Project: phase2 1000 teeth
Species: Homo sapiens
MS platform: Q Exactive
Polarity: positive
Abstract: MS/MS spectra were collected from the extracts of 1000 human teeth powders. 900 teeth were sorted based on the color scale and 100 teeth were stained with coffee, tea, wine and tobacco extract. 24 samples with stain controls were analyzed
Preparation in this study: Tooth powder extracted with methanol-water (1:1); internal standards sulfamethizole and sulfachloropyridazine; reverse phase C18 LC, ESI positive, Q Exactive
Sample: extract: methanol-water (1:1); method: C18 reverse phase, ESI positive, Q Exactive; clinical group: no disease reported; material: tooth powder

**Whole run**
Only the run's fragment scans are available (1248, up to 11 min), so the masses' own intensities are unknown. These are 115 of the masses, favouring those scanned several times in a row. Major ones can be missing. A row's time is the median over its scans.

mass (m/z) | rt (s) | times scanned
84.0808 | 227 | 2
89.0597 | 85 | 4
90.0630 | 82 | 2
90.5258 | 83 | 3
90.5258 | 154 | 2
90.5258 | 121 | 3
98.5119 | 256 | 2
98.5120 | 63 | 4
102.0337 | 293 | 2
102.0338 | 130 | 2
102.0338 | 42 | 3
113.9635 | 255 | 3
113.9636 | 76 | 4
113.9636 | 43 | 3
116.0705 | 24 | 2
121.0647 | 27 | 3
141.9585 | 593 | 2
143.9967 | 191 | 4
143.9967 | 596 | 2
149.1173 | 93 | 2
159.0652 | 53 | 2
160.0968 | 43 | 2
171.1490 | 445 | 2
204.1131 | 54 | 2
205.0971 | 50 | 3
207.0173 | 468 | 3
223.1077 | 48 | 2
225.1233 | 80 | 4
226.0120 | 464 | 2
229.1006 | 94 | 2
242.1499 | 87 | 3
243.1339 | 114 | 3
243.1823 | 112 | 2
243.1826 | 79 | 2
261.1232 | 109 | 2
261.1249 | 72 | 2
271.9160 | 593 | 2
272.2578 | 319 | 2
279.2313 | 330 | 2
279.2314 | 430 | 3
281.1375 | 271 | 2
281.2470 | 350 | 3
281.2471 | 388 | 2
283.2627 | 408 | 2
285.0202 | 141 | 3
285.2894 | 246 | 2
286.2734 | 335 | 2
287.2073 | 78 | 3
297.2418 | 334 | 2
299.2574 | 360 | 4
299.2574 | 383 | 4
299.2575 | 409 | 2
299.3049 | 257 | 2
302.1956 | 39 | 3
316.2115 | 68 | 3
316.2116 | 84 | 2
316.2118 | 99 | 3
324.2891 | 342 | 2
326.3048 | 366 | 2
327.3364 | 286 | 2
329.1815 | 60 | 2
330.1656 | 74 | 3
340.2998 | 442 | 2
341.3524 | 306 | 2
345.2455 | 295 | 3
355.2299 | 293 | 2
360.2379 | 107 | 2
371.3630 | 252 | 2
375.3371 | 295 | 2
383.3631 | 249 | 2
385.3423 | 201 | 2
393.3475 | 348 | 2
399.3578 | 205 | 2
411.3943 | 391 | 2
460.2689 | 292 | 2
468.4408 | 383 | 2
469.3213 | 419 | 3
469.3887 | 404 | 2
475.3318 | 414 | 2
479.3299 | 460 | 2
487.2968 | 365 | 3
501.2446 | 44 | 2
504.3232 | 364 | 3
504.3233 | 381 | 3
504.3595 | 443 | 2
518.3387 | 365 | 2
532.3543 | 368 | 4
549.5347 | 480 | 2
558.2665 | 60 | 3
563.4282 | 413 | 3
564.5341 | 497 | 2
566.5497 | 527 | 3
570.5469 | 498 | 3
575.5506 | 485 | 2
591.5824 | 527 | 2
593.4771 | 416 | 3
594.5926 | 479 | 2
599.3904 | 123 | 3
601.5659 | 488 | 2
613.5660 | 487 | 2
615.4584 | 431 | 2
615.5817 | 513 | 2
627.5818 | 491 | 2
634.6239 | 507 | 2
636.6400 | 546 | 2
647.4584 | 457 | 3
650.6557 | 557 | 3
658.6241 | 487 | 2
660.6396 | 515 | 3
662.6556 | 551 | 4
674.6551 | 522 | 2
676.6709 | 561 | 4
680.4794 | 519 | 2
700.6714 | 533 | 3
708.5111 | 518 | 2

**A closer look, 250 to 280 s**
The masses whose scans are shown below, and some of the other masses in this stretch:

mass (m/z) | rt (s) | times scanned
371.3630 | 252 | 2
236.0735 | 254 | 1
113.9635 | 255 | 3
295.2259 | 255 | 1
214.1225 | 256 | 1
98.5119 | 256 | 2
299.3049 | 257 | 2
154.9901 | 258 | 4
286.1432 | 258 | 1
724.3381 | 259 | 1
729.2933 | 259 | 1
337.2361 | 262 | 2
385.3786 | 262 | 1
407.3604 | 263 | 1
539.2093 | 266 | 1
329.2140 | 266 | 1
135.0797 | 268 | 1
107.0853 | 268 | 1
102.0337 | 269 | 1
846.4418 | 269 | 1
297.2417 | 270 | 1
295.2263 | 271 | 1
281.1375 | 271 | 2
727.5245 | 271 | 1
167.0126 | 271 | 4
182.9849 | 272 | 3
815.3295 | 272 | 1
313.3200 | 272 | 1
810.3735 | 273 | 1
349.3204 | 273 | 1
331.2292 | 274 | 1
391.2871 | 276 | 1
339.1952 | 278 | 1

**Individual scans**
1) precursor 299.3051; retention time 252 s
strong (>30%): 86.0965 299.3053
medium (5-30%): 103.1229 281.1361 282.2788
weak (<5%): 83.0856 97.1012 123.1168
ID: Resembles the [M+H]+ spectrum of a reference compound (CCCCCCCCCCCCCCC(=O)NCCCCCN, m/z 327.3370); the precursor differs by -C2H4. So [M+H]+ of C18H38N2O. Suggests C2H4 fewer (chain two carbons shorter).
Peaks: m/z 299.3053 C18H39N2O+ precursor; m/z 282.2788 C18H36NO+ (loss of NH3); m/z 123.1168 C9H15+; m/z 103.1229 C5H15N2+; m/z 97.1012 C7H13+; m/z 86.0965 C5H12N+; m/z 83.0856 C6H11+

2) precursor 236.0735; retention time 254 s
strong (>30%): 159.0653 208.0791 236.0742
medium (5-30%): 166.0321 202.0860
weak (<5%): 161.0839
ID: C12H14NO2S+; most likely C12H13NO2S as [M+H]+. No structure assigned. Estimated probability 0.75. Class: Benzothiazines.
Peaks: m/z 236.0742 C12H14NO2S+ precursor; m/z 208.0791 C11H14NOS+ (loss of CO); m/z 202.0860 C12H12NO2+ (loss of H2S); m/z 166.0321 C8H8NOS+ (loss of C4H6O)

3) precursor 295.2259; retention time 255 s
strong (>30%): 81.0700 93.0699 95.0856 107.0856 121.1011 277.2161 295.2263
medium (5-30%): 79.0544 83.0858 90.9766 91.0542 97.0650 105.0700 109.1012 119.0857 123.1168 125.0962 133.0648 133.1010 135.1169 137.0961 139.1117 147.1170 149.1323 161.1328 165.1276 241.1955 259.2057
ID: The ion is C18H31O3+. Estimated probability 1.00.
Peaks: m/z 295.2263 C18H31O3+ precursor; m/z 277.2161 C18H29O2+ (loss of H2O); m/z 259.2057 C18H27O+ (loss of 2 H2O); m/z 241.1955 C18H25+ (loss of 3 H2O); m/z 165.1276 C11H17O+; m/z 161.1328 C12H17+; m/z 149.1323 C11H17+; m/z 147.1170 C11H15+; m/z 139.1117 C9H15O+; m/z 137.0961 C9H13O+; m/z 135.1169 C10H15+; m/z 133.1010 C10H13+; m/z 133.0648 C9H9O+; m/z 125.0962 C8H13O+; m/z 123.1168 C9H15+; m/z 121.1011 C9H13+; m/z 119.0857 C9H11+; m/z 109.1012 C8H13+; m/z 107.0856 C8H11+; m/z 105.0700 C8H9+; m/z 97.0650 C6H9O+; m/z 95.0856 C7H11+; m/z 93.0699 C7H9+; m/z 91.0542 C7H7+; m/z 83.0858 C6H11+; m/z 81.0700 C6H9+; m/z 79.0544 C6H7+

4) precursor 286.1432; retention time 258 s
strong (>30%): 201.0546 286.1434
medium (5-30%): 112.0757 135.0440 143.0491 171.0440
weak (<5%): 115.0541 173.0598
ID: Neutral formula C17H19NO3 ([M+H]+); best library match Piperine, SMILES O=C(C=CC=Cc1ccc2c(c1)OCO2)N1CCCCC1.
Peaks: m/z 286.1434 C17H20NO3+ precursor; m/z 201.0546 C12H9O3+ (loss of C5H11N); m/z 173.0598 C11H9O2+; m/z 171.0440 C11H7O2+; m/z 143.0491 C10H7O+; m/z 135.0440 C8H7O2+; m/z 115.0541 C9H7+; m/z 112.0757 C6H10NO+

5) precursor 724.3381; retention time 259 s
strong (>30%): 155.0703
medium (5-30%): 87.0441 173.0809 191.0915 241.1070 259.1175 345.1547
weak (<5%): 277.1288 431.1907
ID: C32H54NO17+; most likely C32H50O17 as [M+NH4]+. No structure assigned. Estimated probability 1.00. Class: Carboxylic acids and derivatives.
Peaks: m/z 345.1547 C16H25O8+; m/z 277.1288 C12H21O7+; m/z 259.1175 C12H19O6+; m/z 241.1070 C12H17O5+; m/z 191.0915 C8H15O5+; m/z 173.0809 C8H13O4+; m/z 155.0703 C8H11O3+; m/z 87.0441 C4H7O2+
Chance of each structure for C32H50O17 [M+NH4]+: CC(O)CC(=O)OC(C)CC(=O)OC(C)CC(=O)OC(C)CC(=O)OC(C)CC(=O)OC(C)CC(=O)OC(C)CC(=O)OC(C)CC(=O)O (in silico) (24%); other (76%)

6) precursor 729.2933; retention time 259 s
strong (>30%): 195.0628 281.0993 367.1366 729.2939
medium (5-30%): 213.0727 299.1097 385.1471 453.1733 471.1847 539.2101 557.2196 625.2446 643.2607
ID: Elutes with scan 5, and the two masses fit one molecule, C32H50O17, as [M+NH4]+ there and [M+Na]+ here. The ion is then C32H50NaO17+.
Peaks: m/z 729.2939 C32H50NaO17+ precursor; m/z 643.2607 C30H43O15+; m/z 625.2446 C28H42NaO14+; m/z 557.2196 C24H38NaO13+; m/z 385.1471 C16H26NaO9+; m/z 367.1366 C16H24NaO8+; m/z 299.1097 C12H20NaO7+; m/z 281.0993 C12H18NaO6+; m/z 213.0727 C8H14NaO5+; m/z 195.0628 C8H12NaO4+
Chance of each structure for C32H50O17 [M+Na]+: CC(O)CC(=O)OC(C)CC(=O)OC(C)CC(=O)OC(C)CC(=O)OC(C)CC(=O)OC(C)CC(=O)OC(C)CC(=O)OC(C)CC(=O)O (in silico) (23%); other (77%)

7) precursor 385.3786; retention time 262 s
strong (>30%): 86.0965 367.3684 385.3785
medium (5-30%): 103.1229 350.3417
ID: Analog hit: 3-hydroxylauroyl cadaverine | CCCCCCCCCC(O)CC(=O)NCCCCCN | [M+H]+ | delta +84.0939 | +C6H12. Ion C23H49N2O2+, neutral C23H48N2O2. Likely change: C6H12 more (longer chain). The link is tentative.
Peaks: m/z 385.3785 C23H49N2O2+ precursor; m/z 367.3684 C23H47N2O+ (loss of H2O); m/z 350.3417 C23H44NO+ (loss of H2O + NH3); m/z 103.1229 C5H15N2+; m/z 86.0965 C5H12N+

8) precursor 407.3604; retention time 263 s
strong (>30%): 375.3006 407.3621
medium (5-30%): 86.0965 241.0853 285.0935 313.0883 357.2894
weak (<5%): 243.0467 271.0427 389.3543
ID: Comes out with scan 7, and the two masses fit one molecule, C23H48N2O2, as [M+H]+ there and [M+Na]+ here. So this ion is probably C23H48N2NaO2+.

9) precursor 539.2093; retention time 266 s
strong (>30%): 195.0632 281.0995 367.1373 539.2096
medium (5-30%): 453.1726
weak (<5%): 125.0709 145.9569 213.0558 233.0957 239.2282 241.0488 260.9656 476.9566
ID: The ion is C24H36NaO12+. Estimated probability 1.00.
Peaks: m/z 539.2096 C24H36NaO12+ precursor; m/z 453.1726 C20H30NaO10+ (loss of C4H6O2); m/z 281.0995 C12H18NaO6+; m/z 241.0488 C14H9O4+; m/z 233.0957 C17H13O+; m/z 195.0632 C8H12NaO4+

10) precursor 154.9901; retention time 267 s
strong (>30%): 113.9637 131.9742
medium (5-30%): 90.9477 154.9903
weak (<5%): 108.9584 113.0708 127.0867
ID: Reads as inorganic or metal-containing ion. Estimated probability 0.80.

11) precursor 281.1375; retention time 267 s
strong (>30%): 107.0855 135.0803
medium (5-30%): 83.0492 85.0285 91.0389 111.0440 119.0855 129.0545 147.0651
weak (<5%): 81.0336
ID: The ion is C15H21O5+. Estimated probability 0.99.
Peaks: m/z 147.0651 C6H11O4+; m/z 135.0803 C9H11O+; m/z 129.0545 C6H9O3+; m/z 119.0855 C9H11+; m/z 111.0440 C6H7O2+; m/z 107.0855 C8H11+; m/z 91.0389 C3H7O3+; m/z 85.0285 C4H5O2+; m/z 83.0492 C5H7O+; m/z 81.0336 C5H5O+
Chance of each structure for C15H22O6 [M+H-H2O]+: Cc1ccc(C2OC(CO)C(O)C(C(O)CO)O2)cc1C (9%); Cc1ccc(C2OCC(O)C(C(O)C(O)CO)O2)c(C)c1 (5%); other (86%)

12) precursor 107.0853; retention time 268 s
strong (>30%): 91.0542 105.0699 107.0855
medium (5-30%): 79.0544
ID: The ion is C8H11+. Estimated probability 1.00.
Peaks: m/z 107.0855 C8H11+ precursor; m/z 91.0542 C7H7+ (loss of CH4); m/z 79.0544 C6H7+ (loss of C2H4)
Chance of each structure for C8H12O [M+H-H2O]+: 2,5-dimethylcyclohexa-2,4-dien-1-ol, CC1=CC=C(C)C(O)C1 (7%); 1,5-dimethylcyclohexa-2,4-dien-1-ol, CC1=CC=CC(C)(O)C1 (6%); 1,4-dimethylcyclohexa-2,4-dien-1-ol, CC1=CCC(C)(O)C=C1 (5%); other (82%)

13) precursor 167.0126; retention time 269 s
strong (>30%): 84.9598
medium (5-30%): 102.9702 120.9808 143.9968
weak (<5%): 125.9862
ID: Reads as inorganic or metal-containing ion. Estimated probability 0.80.

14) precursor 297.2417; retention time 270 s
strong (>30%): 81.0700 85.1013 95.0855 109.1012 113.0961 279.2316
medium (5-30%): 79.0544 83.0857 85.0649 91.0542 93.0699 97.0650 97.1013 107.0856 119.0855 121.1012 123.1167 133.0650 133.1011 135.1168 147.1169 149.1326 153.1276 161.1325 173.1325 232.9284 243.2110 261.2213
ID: The ion is C18H33O3+. Estimated probability 1.00.
Peaks: m/z 279.2316 C18H31O2+ (loss of H2O); m/z 261.2213 C18H29O+ (loss of 2 H2O); m/z 243.2110 C18H27+ (loss of 3 H2O); m/z 161.1325 C12H17+; m/z 153.1276 C10H17O+; m/z 149.1326 C11H17+; m/z 147.1169 C11H15+; m/z 135.1168 C10H15+; m/z 133.1011 C10H13+; m/z 133.0650 C9H9O+; m/z 123.1167 C9H15+; m/z 121.1012 C9H13+; m/z 119.0855 C9H11+; m/z 113.0961 C7H13O+; m/z 109.1012 C8H13+; m/z 107.0856 C8H11+; m/z 97.1013 C7H13+; m/z 97.0650 C6H9O+; m/z 95.0855 C7H11+; m/z 93.0699 C7H9+; m/z 91.0542 C7H7+; m/z 85.1013 C6H13+; m/z 85.0649 C5H9O+; m/z 83.0857 C6H11+; m/z 81.0700 C6H9+; m/z 79.0544 C6H7+

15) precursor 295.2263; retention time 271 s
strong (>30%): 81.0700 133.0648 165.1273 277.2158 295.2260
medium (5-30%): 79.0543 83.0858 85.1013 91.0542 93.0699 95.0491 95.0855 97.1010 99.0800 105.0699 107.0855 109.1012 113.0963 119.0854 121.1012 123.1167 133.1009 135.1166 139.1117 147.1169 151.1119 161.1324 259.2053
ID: The ion is C18H31O3+. Estimated probability 1.00.
Peaks: m/z 295.2260 C18H31O3+ precursor; m/z 277.2158 C18H29O2+ (loss of H2O); m/z 259.2053 C18H27O+ (loss of 2 H2O); m/z 165.1273 C11H17O+; m/z 161.1324 C12H17+; m/z 151.1119 C10H15O+; m/z 147.1169 C11H15+; m/z 139.1117 C9H15O+; m/z 135.1166 C10H15+; m/z 133.1009 C10H13+; m/z 133.0648 C9H9O+; m/z 123.1167 C9H15+; m/z 121.1012 C9H13+; m/z 119.0854 C9H11+; m/z 113.0963 C7H13O+; m/z 109.1012 C8H13+; m/z 107.0855 C8H11+; m/z 105.0699 C8H9+; m/z 99.0800 C6H11O+; m/z 97.1010 C7H13+; m/z 95.0855 C7H11+; m/z 95.0491 C6H7O+; m/z 93.0699 C7H9+; m/z 91.0542 C7H7+; m/z 85.1013 C6H13+; m/z 83.0858 C6H11+; m/z 81.0700 C6H9+; m/z 79.0543 C6H7+

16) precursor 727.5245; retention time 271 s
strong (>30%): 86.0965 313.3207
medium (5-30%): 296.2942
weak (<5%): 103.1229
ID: Low-mass fragments fit 86.0965 C5H12N+. Ranked ion formulas (unconfirmed): C43H71N2O7+, score 0.29.

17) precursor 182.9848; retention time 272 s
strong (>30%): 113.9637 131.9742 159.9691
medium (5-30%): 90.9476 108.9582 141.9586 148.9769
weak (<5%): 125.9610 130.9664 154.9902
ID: Probably not a sample metabolite as such: iron adduct ion, FeC5H7N2O2+. Estimated probability 0.91.

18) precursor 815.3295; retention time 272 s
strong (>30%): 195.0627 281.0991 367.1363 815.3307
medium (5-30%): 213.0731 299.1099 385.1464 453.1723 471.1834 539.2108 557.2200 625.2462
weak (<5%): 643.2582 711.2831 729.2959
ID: [M+Na]+ of C36H56O19, probably CC(O)CC(=O)OC(C)CC(=O)OC(C)CC(=O)OC(C)CC(=O)OC(C)CC(=O)OC(C)CC(=O)OC(C)CC(=O)OC(C)CC(=O)OC(C)CC(=O)O. Estimated probability 0.79. Class: Carboxylic acids and derivatives.
Peaks: m/z 815.3307 C36H56NaO19+ precursor; m/z 557.2200 C24H38NaO13+; m/z 471.1834 C20H32NaO11+; m/z 453.1723 C20H30NaO10+; m/z 385.1464 C16H26NaO9+; m/z 367.1363 C16H24NaO8+; m/z 299.1099 C12H20NaO7+; m/z 281.0991 C12H18NaO6+; m/z 213.0731 C8H14NaO5+; m/z 195.0627 C8H12NaO4+
Chance of each structure for C36H56O19 [M+Na]+: CC(O)CC(=O)OC(C)CC(=O)OC(C)CC(=O)OC(C)CC(=O)OC(C)CC(=O)OC(C)CC(=O)OC(C)CC(=O)OC(C)CC(=O)OC(C)CC(=O)O (79%); other (21%)

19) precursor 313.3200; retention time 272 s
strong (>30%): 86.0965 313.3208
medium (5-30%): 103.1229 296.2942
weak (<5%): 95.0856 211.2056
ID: [M+H]+ of C19H40N2O; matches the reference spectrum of CCCCCCCCCCCCCC(=O)NCCCCCN. Branching and double-bond position are not determined by this spectrum.
Peaks: m/z 313.3208 C19H41N2O+ precursor; m/z 296.2942 C19H38NO+ (loss of NH3); m/z 211.2056 C14H27O+; m/z 103.1229 C5H15N2+; m/z 95.0856 C7H11+; m/z 86.0965 C5H12N+

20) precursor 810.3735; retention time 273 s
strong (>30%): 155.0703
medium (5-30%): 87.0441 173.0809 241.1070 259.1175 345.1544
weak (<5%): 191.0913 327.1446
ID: Comes out with scan 18, and the two masses fit one molecule, C36H56O19, as [M+Na]+ there and [M+NH4]+ here. [M+NH4]+ of C36H56O19, probably CC(O)CC(=O)OC(C)CC(=O)OC(C)CC(=O)OC(C)CC(=O)OC(C)CC(=O)OC(C)CC(=O)OC(C)CC(=O)OC(C)CC(=O)OC(C)CC(=O)O. Estimated probability 0.75. Class: Carboxylic acids and derivatives.
Peaks: m/z 345.1544 C16H25O8+; m/z 259.1175 C12H19O6+; m/z 241.1070 C12H17O5+; m/z 173.0809 C8H13O4+; m/z 155.0703 C8H11O3+; m/z 87.0441 C4H7O2+
Chance of each structure for C36H56O19 [M+NH4]+: CC(O)CC(=O)OC(C)CC(=O)OC(C)CC(=O)OC(C)CC(=O)OC(C)CC(=O)OC(C)CC(=O)OC(C)CC(=O)OC(C)CC(=O)OC(C)CC(=O)O (75%); other (25%)

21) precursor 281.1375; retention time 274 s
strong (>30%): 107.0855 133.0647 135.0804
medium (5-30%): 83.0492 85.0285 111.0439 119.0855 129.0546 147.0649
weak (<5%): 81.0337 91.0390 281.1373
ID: The ion is C15H21O5+. Estimated probability 0.99.
Peaks: m/z 281.1373 C15H21O5+ precursor; m/z 147.0649 C6H11O4+; m/z 135.0804 C9H11O+; m/z 133.0647 C9H9O+; m/z 129.0546 C6H9O3+; m/z 119.0855 C9H11+; m/z 111.0439 C6H7O2+; m/z 107.0855 C8H11+; m/z 91.0390 C3H7O3+; m/z 85.0285 C4H5O2+; m/z 83.0492 C5H7O+; m/z 81.0337 C5H5O+

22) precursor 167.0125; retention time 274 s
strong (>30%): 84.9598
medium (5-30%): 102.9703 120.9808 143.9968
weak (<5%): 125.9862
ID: Reads as inorganic or metal-containing ion. Estimated probability 0.80.

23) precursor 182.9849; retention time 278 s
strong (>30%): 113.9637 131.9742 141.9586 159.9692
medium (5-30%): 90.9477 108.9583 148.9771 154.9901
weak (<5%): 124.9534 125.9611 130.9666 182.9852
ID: Probably not a sample metabolite as such: iron adduct ion, FeC5H7N2O2+. Estimated probability 0.91.

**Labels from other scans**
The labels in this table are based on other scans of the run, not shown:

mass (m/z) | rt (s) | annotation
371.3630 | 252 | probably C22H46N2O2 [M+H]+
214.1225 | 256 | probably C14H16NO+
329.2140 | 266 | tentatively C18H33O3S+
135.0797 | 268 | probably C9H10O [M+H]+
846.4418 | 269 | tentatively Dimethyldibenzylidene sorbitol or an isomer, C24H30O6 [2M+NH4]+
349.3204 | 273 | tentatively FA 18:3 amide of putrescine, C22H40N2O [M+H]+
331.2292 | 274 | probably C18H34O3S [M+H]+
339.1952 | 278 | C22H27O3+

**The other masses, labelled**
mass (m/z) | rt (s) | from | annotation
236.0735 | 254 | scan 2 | probably C12H13NO2S [M+H]+
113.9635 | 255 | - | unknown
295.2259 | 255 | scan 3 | C18H31O3+
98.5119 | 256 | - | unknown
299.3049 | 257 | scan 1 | probably C18H38N2O [M+H]+
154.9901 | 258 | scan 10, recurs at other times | probably an inorganic or metal-containing ion (perhaps background, or a peak's tail)
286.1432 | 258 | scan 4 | putatively Piperine, C17H19NO3 [M+H]+
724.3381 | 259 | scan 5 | probably C32H50O17 [M+NH4]+
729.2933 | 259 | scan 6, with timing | probably [M+Na]+ of the molecule that gives 724.3381 (C32H50O17)
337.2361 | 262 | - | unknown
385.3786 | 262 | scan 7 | probably C23H48N2O2 [M+H]+
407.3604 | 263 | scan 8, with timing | probably [M+Na]+ of the molecule that gives 385.3786 (C23H48N2O2)
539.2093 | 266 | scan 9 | C24H36NaO12+
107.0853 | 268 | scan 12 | C8H11+
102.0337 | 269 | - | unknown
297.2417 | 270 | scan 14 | C18H33O3+
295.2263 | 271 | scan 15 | C18H31O3+
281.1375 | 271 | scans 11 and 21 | C15H21O5+
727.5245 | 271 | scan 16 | unknown
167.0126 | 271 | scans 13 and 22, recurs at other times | probably an inorganic or metal-containing ion (perhaps background, or a peak's tail)
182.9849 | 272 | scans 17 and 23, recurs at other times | probably an iron adduct ion (perhaps background, or a peak's tail)
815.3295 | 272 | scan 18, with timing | probably [M+Na]+ of the molecule that gives 810.3735 (C36H56O19), usually a lab contaminant
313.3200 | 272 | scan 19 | putatively CCCCCCCCCCCCCC(=O)NCCCCCN or an isomer, C19H40N2O [M+H]+
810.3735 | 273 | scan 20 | likely CC(O)CC(=O)OC(C)CC(=O)OC(C)CC(=O)OC(C)CC(=O)OC(C)CC(=O)OC(C)CC(=O)OC(C)CC(=O)OC(C)CC(=O)OC(C)CC(=O)O, C36H56O19 [M+NH4]+, usually a lab contaminant
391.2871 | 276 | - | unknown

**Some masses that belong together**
- At 259 s, 2 masses probably come from one molecule, C32H50O17: 724.3381 [M+NH4]+ and 729.2933 [M+Na]+.
- At 262 s, 2 masses probably come from one molecule, C23H48N2O2: 385.3786 [M+H]+ and 407.3604 [M+Na]+.
- At 273 s, 2 masses probably come from one molecule, likely CC(O)CC(=O)OC(C)CC(=O)OC(C)CC(=O)OC(C)CC(=O)OC(C)CC(=O)OC(C)CC(=O)OC(C)CC(=O)OC(C)CC(=O)OC(C)CC(=O)O (C36H56O19), usually a lab contaminant: 810.3735 [M+NH4]+ and 815.3295 [M+Na]+.